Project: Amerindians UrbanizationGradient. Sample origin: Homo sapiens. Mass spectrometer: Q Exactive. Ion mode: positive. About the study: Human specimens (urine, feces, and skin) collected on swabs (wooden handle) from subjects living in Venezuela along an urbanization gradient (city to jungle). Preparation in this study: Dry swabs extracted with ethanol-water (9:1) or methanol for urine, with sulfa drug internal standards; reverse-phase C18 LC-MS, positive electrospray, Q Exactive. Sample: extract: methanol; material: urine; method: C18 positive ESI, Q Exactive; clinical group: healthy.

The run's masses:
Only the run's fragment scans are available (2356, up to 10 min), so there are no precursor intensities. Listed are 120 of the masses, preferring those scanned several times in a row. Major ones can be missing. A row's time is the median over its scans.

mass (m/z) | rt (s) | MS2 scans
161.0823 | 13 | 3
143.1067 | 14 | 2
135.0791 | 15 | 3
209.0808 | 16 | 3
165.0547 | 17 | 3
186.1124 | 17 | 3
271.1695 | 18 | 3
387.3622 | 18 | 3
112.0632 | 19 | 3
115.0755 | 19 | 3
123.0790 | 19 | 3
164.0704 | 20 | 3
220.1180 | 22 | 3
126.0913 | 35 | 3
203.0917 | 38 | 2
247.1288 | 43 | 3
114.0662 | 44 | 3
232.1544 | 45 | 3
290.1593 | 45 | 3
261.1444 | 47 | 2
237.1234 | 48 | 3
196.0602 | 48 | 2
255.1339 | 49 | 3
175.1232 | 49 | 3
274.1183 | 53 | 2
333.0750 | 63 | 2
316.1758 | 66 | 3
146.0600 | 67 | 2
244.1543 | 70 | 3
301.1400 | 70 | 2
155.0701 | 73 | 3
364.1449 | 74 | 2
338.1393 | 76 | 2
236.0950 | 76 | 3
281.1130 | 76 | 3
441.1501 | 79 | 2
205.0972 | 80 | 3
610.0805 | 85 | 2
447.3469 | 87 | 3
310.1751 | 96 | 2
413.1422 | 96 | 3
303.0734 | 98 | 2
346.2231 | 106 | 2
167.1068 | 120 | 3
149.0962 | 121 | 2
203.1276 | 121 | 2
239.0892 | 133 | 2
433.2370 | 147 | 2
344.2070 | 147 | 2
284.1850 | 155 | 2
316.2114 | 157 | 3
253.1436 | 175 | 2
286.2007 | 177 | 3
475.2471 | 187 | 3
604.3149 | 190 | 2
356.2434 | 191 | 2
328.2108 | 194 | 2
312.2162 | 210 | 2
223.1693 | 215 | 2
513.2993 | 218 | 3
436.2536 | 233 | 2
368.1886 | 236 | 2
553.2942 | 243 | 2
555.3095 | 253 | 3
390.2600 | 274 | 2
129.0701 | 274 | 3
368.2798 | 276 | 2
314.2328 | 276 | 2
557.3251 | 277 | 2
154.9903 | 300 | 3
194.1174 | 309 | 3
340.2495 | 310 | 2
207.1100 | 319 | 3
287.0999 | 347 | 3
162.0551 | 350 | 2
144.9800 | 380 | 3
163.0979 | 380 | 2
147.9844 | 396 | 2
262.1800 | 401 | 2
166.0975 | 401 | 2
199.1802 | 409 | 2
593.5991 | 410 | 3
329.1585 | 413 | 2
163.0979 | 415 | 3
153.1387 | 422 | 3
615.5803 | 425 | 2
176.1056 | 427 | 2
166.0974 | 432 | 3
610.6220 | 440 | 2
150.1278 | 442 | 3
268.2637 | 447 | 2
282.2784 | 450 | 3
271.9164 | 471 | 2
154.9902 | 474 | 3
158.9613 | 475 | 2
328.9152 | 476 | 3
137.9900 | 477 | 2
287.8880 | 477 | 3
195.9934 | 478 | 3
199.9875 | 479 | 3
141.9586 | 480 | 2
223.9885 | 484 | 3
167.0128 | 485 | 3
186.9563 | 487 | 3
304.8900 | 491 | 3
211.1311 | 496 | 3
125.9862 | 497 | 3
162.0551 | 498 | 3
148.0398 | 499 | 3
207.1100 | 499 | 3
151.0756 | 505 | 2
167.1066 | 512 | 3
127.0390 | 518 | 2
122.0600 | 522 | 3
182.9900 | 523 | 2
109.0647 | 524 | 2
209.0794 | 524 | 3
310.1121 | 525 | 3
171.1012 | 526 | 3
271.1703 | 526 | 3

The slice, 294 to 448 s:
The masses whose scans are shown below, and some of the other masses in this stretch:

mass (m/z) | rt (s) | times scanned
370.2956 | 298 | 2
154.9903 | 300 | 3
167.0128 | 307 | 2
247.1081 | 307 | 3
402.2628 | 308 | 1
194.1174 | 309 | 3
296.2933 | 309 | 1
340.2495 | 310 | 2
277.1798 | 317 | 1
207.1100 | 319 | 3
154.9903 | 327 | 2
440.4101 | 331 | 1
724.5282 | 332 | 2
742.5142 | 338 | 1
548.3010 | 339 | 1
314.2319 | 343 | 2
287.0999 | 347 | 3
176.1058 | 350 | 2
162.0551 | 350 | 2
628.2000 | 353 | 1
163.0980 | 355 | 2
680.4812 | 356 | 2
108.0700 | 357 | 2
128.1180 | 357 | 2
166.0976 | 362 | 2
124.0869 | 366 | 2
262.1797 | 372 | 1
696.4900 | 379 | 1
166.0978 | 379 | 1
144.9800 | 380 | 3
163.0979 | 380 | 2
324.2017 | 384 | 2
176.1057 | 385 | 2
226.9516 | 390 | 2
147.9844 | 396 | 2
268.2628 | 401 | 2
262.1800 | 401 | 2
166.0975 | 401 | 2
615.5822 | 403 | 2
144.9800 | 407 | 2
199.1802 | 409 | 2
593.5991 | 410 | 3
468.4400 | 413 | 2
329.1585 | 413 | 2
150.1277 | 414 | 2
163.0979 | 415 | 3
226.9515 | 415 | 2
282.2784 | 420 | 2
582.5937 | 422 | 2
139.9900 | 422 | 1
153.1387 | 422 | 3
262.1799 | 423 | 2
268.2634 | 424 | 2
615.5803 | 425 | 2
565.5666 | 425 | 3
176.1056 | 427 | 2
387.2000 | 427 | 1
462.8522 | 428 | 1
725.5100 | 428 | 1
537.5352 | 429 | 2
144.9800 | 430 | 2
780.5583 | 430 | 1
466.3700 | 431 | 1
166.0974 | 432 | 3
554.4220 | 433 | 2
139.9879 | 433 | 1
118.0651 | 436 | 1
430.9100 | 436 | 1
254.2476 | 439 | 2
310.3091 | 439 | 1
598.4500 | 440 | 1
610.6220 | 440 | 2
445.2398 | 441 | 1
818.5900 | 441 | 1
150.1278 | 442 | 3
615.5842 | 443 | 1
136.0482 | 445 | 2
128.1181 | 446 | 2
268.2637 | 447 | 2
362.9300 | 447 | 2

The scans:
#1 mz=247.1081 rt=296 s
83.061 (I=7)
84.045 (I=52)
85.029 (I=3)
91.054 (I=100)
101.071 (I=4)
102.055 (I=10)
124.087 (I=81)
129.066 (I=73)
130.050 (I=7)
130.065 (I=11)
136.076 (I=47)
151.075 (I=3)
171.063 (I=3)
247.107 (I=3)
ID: Assigned product ions: 136.076 C8H10NO+, 130.065 C9H8N+, 129.066 C5H9N2O2+, 102.055 C4H8NO2+, 91.054 C7H7+, 84.045 C4H6NO+. Likely Antineoplaston A10, O=C1CCC(NC(=O)Cc2ccccc2)C(=O)N1 (C13H14N2O3, [M+H]+). Likely class: Carboxylic acids and derivatives.
Possible structures (probability):
- Antineoplaston A10, O=C1CCC(NC(=O)Cc2ccccc2)C(=O)N1 as [M+H]+, p=0.78
- Phenylacetylglutamine, NC(=O)CCC(NC(=O)Cc1ccccc1)C(=O)O as [M+H-H2O]+, p=0.14
- other, p=0.08

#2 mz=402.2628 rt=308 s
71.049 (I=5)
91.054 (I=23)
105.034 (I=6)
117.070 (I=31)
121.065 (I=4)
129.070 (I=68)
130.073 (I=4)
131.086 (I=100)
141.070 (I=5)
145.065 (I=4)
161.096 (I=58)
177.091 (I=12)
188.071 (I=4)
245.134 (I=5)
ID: Best ion formula, uncertain: C24H36NO4+. This scan alone may not settle the call.

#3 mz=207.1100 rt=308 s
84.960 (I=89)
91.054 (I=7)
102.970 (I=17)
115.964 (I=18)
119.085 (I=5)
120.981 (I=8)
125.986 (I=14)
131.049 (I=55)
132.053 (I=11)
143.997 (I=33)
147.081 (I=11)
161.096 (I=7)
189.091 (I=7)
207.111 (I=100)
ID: Best ion formula, uncertain: C9H16N2NaO2+. This ion alone may not settle the call. Some main peaks are unassigned, so the spectrum may be mixed.

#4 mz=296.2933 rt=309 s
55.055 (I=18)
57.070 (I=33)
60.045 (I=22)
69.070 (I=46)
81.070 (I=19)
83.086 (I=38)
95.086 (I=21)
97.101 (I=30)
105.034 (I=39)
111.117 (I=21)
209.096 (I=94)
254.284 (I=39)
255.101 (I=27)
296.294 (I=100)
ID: Precursor loses C2H2O to 254.284. Fragment formulas: 254.284 C17H36N+, 69.070 C5H9+. Best ion formula, uncertain: C19H38NO+.

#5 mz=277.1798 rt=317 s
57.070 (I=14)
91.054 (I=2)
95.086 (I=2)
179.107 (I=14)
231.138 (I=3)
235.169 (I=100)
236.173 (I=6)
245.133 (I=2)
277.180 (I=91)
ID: Precursor loses C2H2O to 235.169. Assigned ions: 235.169 C15H23O2+, 179.107 C11H15O2+, 57.070 C4H9+. [M+H]+ of C17H24O3; a weak lead is (2,6-ditert-butyl-4-formylphenyl) acetate, CC(=O)Oc1c(C(C)(C)C)cc(C=O)cc1C(C)(C)C or something close to it.
Possible structures for C17H24O3 [M+H]+ (probability):
- (2,6-ditert-butyl-4-formylphenyl) acetate, CC(=O)Oc1c(C(C)(C)C)cc(C=O)cc1C(C)(C)C, p=0.38
- (2,4-ditert-butyl-6-formylphenyl) acetate, CC(=O)Oc1c(C=O)cc(C(C)(C)C)cc1C(C)(C)C, p=0.05
- (3,6-ditert-butyl-2-formylphenyl) acetate, CC(=O)Oc1c(C(C)(C)C)ccc(C(C)(C)C)c1C=O, p=0.03
- CC(=O)OC=C1C=C(C(C)(C)C)C(=O)C(C(C)(C)C)=C1, p=0.03
- other, p=0.51

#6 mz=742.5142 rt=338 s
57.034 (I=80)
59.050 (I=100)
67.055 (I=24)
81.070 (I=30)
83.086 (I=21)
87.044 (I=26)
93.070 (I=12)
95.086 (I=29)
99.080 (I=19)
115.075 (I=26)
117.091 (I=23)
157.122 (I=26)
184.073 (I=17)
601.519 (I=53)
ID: Small ions: 95.086 C7H11+, 87.044 C4H7O2+, 81.070 C6H9+, 59.050 C3H7O+, 57.034 C3H5O+. Candidate ion formulas, none certain: C44H73NO6P+ 0.12.

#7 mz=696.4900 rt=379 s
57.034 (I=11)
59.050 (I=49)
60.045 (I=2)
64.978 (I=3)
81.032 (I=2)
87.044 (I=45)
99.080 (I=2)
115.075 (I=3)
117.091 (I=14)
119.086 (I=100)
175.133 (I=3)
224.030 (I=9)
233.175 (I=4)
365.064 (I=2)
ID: Small ions: 119.086 C9H11+, 87.044 C4H7O2+, 59.050 C3H7O+, 57.034 C3H5O+.

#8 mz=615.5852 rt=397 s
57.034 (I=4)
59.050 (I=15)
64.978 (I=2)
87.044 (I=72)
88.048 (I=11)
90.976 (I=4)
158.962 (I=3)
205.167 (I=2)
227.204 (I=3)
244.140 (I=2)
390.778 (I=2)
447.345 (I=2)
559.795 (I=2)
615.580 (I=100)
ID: Small ions: 87.044 C4H7O2+, 59.050 C3H7O+, 57.034 C3H5O+. Candidate ion formulas, none certain: C38H80O3P+ 0.11; C40H75N2O2+ 0.09.

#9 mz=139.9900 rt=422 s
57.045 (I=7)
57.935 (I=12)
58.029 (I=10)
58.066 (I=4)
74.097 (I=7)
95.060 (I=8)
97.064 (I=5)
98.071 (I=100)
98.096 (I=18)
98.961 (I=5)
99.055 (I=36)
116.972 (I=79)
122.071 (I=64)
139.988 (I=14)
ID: Unknown.

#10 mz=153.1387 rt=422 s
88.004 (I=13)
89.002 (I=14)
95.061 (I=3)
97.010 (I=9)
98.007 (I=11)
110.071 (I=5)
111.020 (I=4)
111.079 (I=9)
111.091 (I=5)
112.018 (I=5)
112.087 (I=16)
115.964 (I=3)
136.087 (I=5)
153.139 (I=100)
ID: Precursor loses C3H6 to 111.091. The ion is C9H17N2+. This ion alone may not settle the call.

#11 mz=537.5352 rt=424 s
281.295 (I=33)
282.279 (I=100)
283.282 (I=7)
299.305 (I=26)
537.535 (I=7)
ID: Peaks explained: 299.305 C18H39N2O+, 282.279 C18H36NO+, 281.295 C18H37N2+. [M+H]+ of C34H68N2O2; a weak lead is N-[2-(hexadecanoylamino)ethyl]hexadecanamide, CCCCCCCCCCCCCCCC(=O)NCCNC(=O)CCCCCCCCCCCCCCC or something close to it. Likely class: Fatty Acyls.

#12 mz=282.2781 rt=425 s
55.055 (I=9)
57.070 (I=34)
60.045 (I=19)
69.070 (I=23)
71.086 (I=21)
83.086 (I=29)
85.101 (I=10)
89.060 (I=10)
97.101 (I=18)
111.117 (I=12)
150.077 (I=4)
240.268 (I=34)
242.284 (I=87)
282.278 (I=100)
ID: Precursor loses C2H2O to 240.268. Fragments: 240.268 C16H34N+, 83.086 C6H11+, 71.086 C5H11+, 69.070 C5H9+, 60.045 C2H6NO+, 57.070 C4H9+. Best ion formula, uncertain: C18H36NO+. May be an in-source fragment.

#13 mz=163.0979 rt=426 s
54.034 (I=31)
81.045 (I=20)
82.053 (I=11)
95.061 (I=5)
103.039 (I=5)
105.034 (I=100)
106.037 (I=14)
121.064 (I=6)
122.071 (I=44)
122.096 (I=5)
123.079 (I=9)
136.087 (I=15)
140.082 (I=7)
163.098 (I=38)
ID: Precursor loses HCN to 136.087. Peaks explained: 136.087 C7H10N3+, 122.071 C6H8N3+, 95.061 C5H7N2+, 81.045 C4H5N2+, 54.034 C3H4N+. The ion is C8H11N4+.

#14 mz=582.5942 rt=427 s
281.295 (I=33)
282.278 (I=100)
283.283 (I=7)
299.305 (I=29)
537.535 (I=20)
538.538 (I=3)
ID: Precursor loses C2H7N to 537.535. Assigned ions: 282.278 C18H36NO+, 281.295 C18H37N2+. Likely N-[2-(hexadecanoylamino)ethyl]octadecanamide, CCCCCCCCCCCCCCCCCC(=O)NCCNC(=O)CCCCCCCCCCCCCCC or a close isomer (C36H72N2O2, [M+NH4]+).

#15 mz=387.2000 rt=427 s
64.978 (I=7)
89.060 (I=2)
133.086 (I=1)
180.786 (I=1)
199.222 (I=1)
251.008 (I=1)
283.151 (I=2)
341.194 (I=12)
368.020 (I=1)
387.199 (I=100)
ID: Precursor loses CH2O2 to 341.194. Best ion formula, uncertain: C17H32NaO8+. This ion alone may not settle the call.

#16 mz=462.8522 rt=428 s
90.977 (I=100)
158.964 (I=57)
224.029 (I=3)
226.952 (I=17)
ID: Reads as salt cluster ion (C4H8O10Cl2Na6K+).

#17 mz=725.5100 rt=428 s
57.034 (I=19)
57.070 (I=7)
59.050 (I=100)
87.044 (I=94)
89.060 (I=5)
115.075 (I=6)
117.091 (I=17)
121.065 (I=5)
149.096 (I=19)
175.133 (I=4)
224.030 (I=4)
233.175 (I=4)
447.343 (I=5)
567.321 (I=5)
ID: Best ion formula, uncertain: C39H75NaO8P+. This ion alone may not settle the call.

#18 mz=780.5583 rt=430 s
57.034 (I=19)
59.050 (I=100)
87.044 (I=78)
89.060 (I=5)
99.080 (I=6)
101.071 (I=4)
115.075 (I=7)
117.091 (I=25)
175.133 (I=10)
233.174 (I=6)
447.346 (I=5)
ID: Small ions: 87.044 C4H7O2+, 59.050 C3H7O+, 57.034 C3H5O+.

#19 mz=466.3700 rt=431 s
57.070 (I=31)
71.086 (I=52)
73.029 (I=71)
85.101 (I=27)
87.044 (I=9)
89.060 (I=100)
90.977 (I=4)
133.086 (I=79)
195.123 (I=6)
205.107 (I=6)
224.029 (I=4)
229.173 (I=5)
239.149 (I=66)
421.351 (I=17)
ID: Precursor loses CH3NO to 421.351. Small ions: 89.060 C4H9O2+, 85.101 C6H13+, 73.029 C3H5O2+, 71.086 C5H11+, 57.070 C4H9+.

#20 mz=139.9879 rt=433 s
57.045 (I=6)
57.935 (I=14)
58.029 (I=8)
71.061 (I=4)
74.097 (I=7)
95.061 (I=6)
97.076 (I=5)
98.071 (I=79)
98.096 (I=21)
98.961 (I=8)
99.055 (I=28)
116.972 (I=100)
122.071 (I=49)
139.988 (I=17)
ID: Likely inorganic or metal-containing ion. This scan alone may not settle the call.

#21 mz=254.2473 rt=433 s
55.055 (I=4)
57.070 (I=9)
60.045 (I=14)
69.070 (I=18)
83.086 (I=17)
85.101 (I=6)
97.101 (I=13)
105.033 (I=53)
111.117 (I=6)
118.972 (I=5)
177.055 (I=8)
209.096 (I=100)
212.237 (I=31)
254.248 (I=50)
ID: Precursor loses C2H2O to 212.237. The ion is C16H32NO+. This scan alone may not settle the call.

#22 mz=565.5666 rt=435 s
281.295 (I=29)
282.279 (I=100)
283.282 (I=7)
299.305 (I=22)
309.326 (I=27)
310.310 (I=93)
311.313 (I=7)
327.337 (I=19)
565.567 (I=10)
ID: Assigned ions: 310.310 C20H40NO+, 282.279 C18H36NO+. Likely N-[2-(hexadecanoylamino)ethyl]octadecanamide, CCCCCCCCCCCCCCCCCC(=O)NCCNC(=O)CCCCCCCCCCCCCCC or a close isomer (C36H72N2O2, [M+H]+). Likely class: Fatty Acyls.

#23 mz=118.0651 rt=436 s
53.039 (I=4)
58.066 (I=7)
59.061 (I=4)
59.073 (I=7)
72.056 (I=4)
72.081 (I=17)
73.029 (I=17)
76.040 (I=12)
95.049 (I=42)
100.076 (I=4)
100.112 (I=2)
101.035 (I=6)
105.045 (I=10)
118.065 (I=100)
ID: The ion is C8H8N+.

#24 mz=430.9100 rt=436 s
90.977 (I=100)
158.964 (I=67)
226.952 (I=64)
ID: Likely salt cluster ion.

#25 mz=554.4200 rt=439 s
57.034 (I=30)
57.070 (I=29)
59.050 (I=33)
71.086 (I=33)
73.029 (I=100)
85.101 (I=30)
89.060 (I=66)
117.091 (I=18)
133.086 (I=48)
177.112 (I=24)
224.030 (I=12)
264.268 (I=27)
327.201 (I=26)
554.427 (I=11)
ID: Small ions: 89.060 C4H9O2+, 73.029 C3H5O2+, 71.086 C5H11+, 59.050 C3H7O+, 57.034 C3H5O+.

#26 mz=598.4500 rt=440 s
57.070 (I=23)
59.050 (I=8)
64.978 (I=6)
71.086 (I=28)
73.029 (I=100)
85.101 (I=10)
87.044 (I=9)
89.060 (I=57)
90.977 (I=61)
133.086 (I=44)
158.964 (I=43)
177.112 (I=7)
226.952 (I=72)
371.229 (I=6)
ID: C30H64NO10+; most likely C30H60O10 as [M+NH4]+. No structure assigned. This scan alone may not settle the call.
Possible structures for C30H60O10 [M+NH4]+ (probability):
- CCCCCCCCCCCCCOCCOCCOCCOCCOCCOCCOCCOCCOC=O (in silico), p=0.15
- CCCCCCCCCCCCCOCCOCCOCCOCCOCCOCCOCCOCCC(=O)O, p=0.03
- other, p=0.82

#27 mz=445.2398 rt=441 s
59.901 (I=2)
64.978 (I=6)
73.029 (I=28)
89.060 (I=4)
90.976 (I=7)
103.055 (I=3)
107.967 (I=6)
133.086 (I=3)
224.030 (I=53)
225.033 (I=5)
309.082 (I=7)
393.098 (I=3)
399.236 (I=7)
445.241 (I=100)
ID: Precursor loses CH2O2 to 399.236. Candidate ion formulas, none certain: C26H37O4S+ 0.70; C20H38NaO9+ 0.14. If right, neutral C26H36O4S, [M+H]+. If C26H37O4S+: fragment formulas: 399.236 C25H35O2S+, 103.055 C8H7+, 73.029 C3H5O2+.

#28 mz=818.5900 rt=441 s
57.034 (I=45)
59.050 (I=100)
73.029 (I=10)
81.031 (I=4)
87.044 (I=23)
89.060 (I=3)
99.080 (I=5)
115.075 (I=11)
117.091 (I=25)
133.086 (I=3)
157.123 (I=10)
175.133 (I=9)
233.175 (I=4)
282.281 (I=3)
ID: Small ions: 157.123 C9H17O2+, 87.044 C4H7O2+, 73.029 C3H5O2+, 59.050 C3H7O+, 57.034 C3H5O+.

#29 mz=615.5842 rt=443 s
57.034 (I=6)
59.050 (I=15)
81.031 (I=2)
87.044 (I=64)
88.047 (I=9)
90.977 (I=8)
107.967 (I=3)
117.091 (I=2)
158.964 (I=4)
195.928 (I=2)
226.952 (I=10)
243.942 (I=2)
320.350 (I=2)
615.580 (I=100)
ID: Small ions: 87.044 C4H7O2+, 59.050 C3H7O+, 57.034 C3H5O+. Candidate ion formulas, none certain: C40H75N2O2+ 0.16; C38H80O3P+ 0.12.

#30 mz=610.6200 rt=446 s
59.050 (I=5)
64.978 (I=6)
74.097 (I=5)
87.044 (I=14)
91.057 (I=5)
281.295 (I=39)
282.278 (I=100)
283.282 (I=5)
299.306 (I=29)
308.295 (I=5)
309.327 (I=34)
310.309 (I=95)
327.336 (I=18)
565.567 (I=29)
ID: Small ions: 87.044 C4H7O2+, 59.050 C3H7O+.

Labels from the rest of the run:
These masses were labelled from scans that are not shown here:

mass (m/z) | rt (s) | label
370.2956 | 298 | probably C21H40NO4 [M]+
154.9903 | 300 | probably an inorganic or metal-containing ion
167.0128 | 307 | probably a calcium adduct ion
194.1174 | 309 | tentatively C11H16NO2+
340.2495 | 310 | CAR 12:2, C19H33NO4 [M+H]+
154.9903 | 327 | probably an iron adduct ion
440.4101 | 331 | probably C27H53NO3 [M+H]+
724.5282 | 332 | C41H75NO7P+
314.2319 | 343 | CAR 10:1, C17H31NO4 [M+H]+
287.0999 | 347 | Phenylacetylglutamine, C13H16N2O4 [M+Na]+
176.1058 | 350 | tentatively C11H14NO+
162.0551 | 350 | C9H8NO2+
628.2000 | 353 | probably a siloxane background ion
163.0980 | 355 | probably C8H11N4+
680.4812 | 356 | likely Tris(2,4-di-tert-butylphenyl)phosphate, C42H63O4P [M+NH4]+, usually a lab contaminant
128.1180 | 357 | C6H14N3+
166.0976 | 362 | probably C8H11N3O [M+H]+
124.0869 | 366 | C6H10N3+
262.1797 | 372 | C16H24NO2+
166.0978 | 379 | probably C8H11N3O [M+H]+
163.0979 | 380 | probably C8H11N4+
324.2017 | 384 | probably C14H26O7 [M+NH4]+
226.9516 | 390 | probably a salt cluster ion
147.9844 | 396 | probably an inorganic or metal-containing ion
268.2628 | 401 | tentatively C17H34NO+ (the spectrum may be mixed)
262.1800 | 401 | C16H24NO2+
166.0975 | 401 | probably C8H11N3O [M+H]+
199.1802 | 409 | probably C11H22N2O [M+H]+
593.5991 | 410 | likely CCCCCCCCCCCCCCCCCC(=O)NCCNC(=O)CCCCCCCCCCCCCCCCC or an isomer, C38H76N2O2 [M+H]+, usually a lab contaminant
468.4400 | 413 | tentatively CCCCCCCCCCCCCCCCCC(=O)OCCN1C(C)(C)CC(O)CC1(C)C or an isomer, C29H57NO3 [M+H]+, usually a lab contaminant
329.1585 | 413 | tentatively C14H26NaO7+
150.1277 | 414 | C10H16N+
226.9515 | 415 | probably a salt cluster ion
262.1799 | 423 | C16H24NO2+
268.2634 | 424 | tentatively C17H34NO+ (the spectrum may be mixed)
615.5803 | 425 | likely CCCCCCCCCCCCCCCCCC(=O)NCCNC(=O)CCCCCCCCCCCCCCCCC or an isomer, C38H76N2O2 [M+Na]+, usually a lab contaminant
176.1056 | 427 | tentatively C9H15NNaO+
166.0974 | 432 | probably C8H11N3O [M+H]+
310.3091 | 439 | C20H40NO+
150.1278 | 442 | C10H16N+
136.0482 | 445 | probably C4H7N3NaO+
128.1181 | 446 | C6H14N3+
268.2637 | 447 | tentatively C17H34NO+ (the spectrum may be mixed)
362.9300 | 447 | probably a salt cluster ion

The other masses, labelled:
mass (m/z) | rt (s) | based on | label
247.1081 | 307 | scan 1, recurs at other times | likely Antineoplaston A10, C13H14N2O3 [M+H]+ (perhaps background, or a peak's tail)
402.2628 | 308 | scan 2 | tentatively C24H36NO4+
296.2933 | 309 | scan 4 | tentatively C19H38NO+
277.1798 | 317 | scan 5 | tentatively (2,6-ditert-butyl-4-formylphenyl) acetate or an isomer, C17H24O3 [M+H]+, usually a lab contaminant
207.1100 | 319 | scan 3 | tentatively C9H16N2NaO2+ (the spectrum may be mixed)
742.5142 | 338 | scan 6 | unassigned
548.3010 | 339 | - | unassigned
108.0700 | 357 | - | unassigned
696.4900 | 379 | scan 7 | unassigned
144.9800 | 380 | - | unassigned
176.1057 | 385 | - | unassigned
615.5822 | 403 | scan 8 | unassigned
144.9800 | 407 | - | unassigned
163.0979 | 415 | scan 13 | C8H11N4+
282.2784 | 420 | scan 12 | tentatively C18H36NO+
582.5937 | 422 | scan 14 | likely N-[2-(hexadecanoylamino)ethyl]octadecanamide or an isomer, C36H72N2O2 [M+NH4]+, usually a lab contaminant
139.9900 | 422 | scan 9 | unassigned
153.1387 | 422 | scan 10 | probably C9H17N2+
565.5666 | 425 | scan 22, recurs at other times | likely N-[2-(hexadecanoylamino)ethyl]octadecanamide or an isomer, C36H72N2O2 [M+H]+, usually a lab contaminant (perhaps background, or a peak's tail)
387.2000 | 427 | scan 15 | tentatively C17H32NaO8+
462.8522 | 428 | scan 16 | probably a salt cluster ion
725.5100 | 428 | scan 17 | tentatively C39H75NaO8P+
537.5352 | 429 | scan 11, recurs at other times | tentatively N-[2-(hexadecanoylamino)ethyl]hexadecanamide or an isomer, C34H68N2O2 [M+H]+, usually a lab contaminant (perhaps background, or a peak's tail)
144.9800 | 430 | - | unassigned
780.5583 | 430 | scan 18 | unassigned
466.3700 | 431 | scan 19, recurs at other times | unassigned (perhaps background, or a peak's tail)
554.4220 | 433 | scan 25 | unassigned
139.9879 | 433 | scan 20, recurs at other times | probably an inorganic or metal-containing ion (perhaps background, or a peak's tail)
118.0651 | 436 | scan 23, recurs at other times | probably C8H8N+ (perhaps background, or a peak's tail)
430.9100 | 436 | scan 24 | probably a salt cluster ion
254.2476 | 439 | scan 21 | probably C16H32NO+
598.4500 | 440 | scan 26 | probably C30H60O10 [M+NH4]+
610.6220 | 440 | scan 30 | unassigned
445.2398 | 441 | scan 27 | unassigned
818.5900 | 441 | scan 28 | unassigned
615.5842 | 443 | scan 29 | unassigned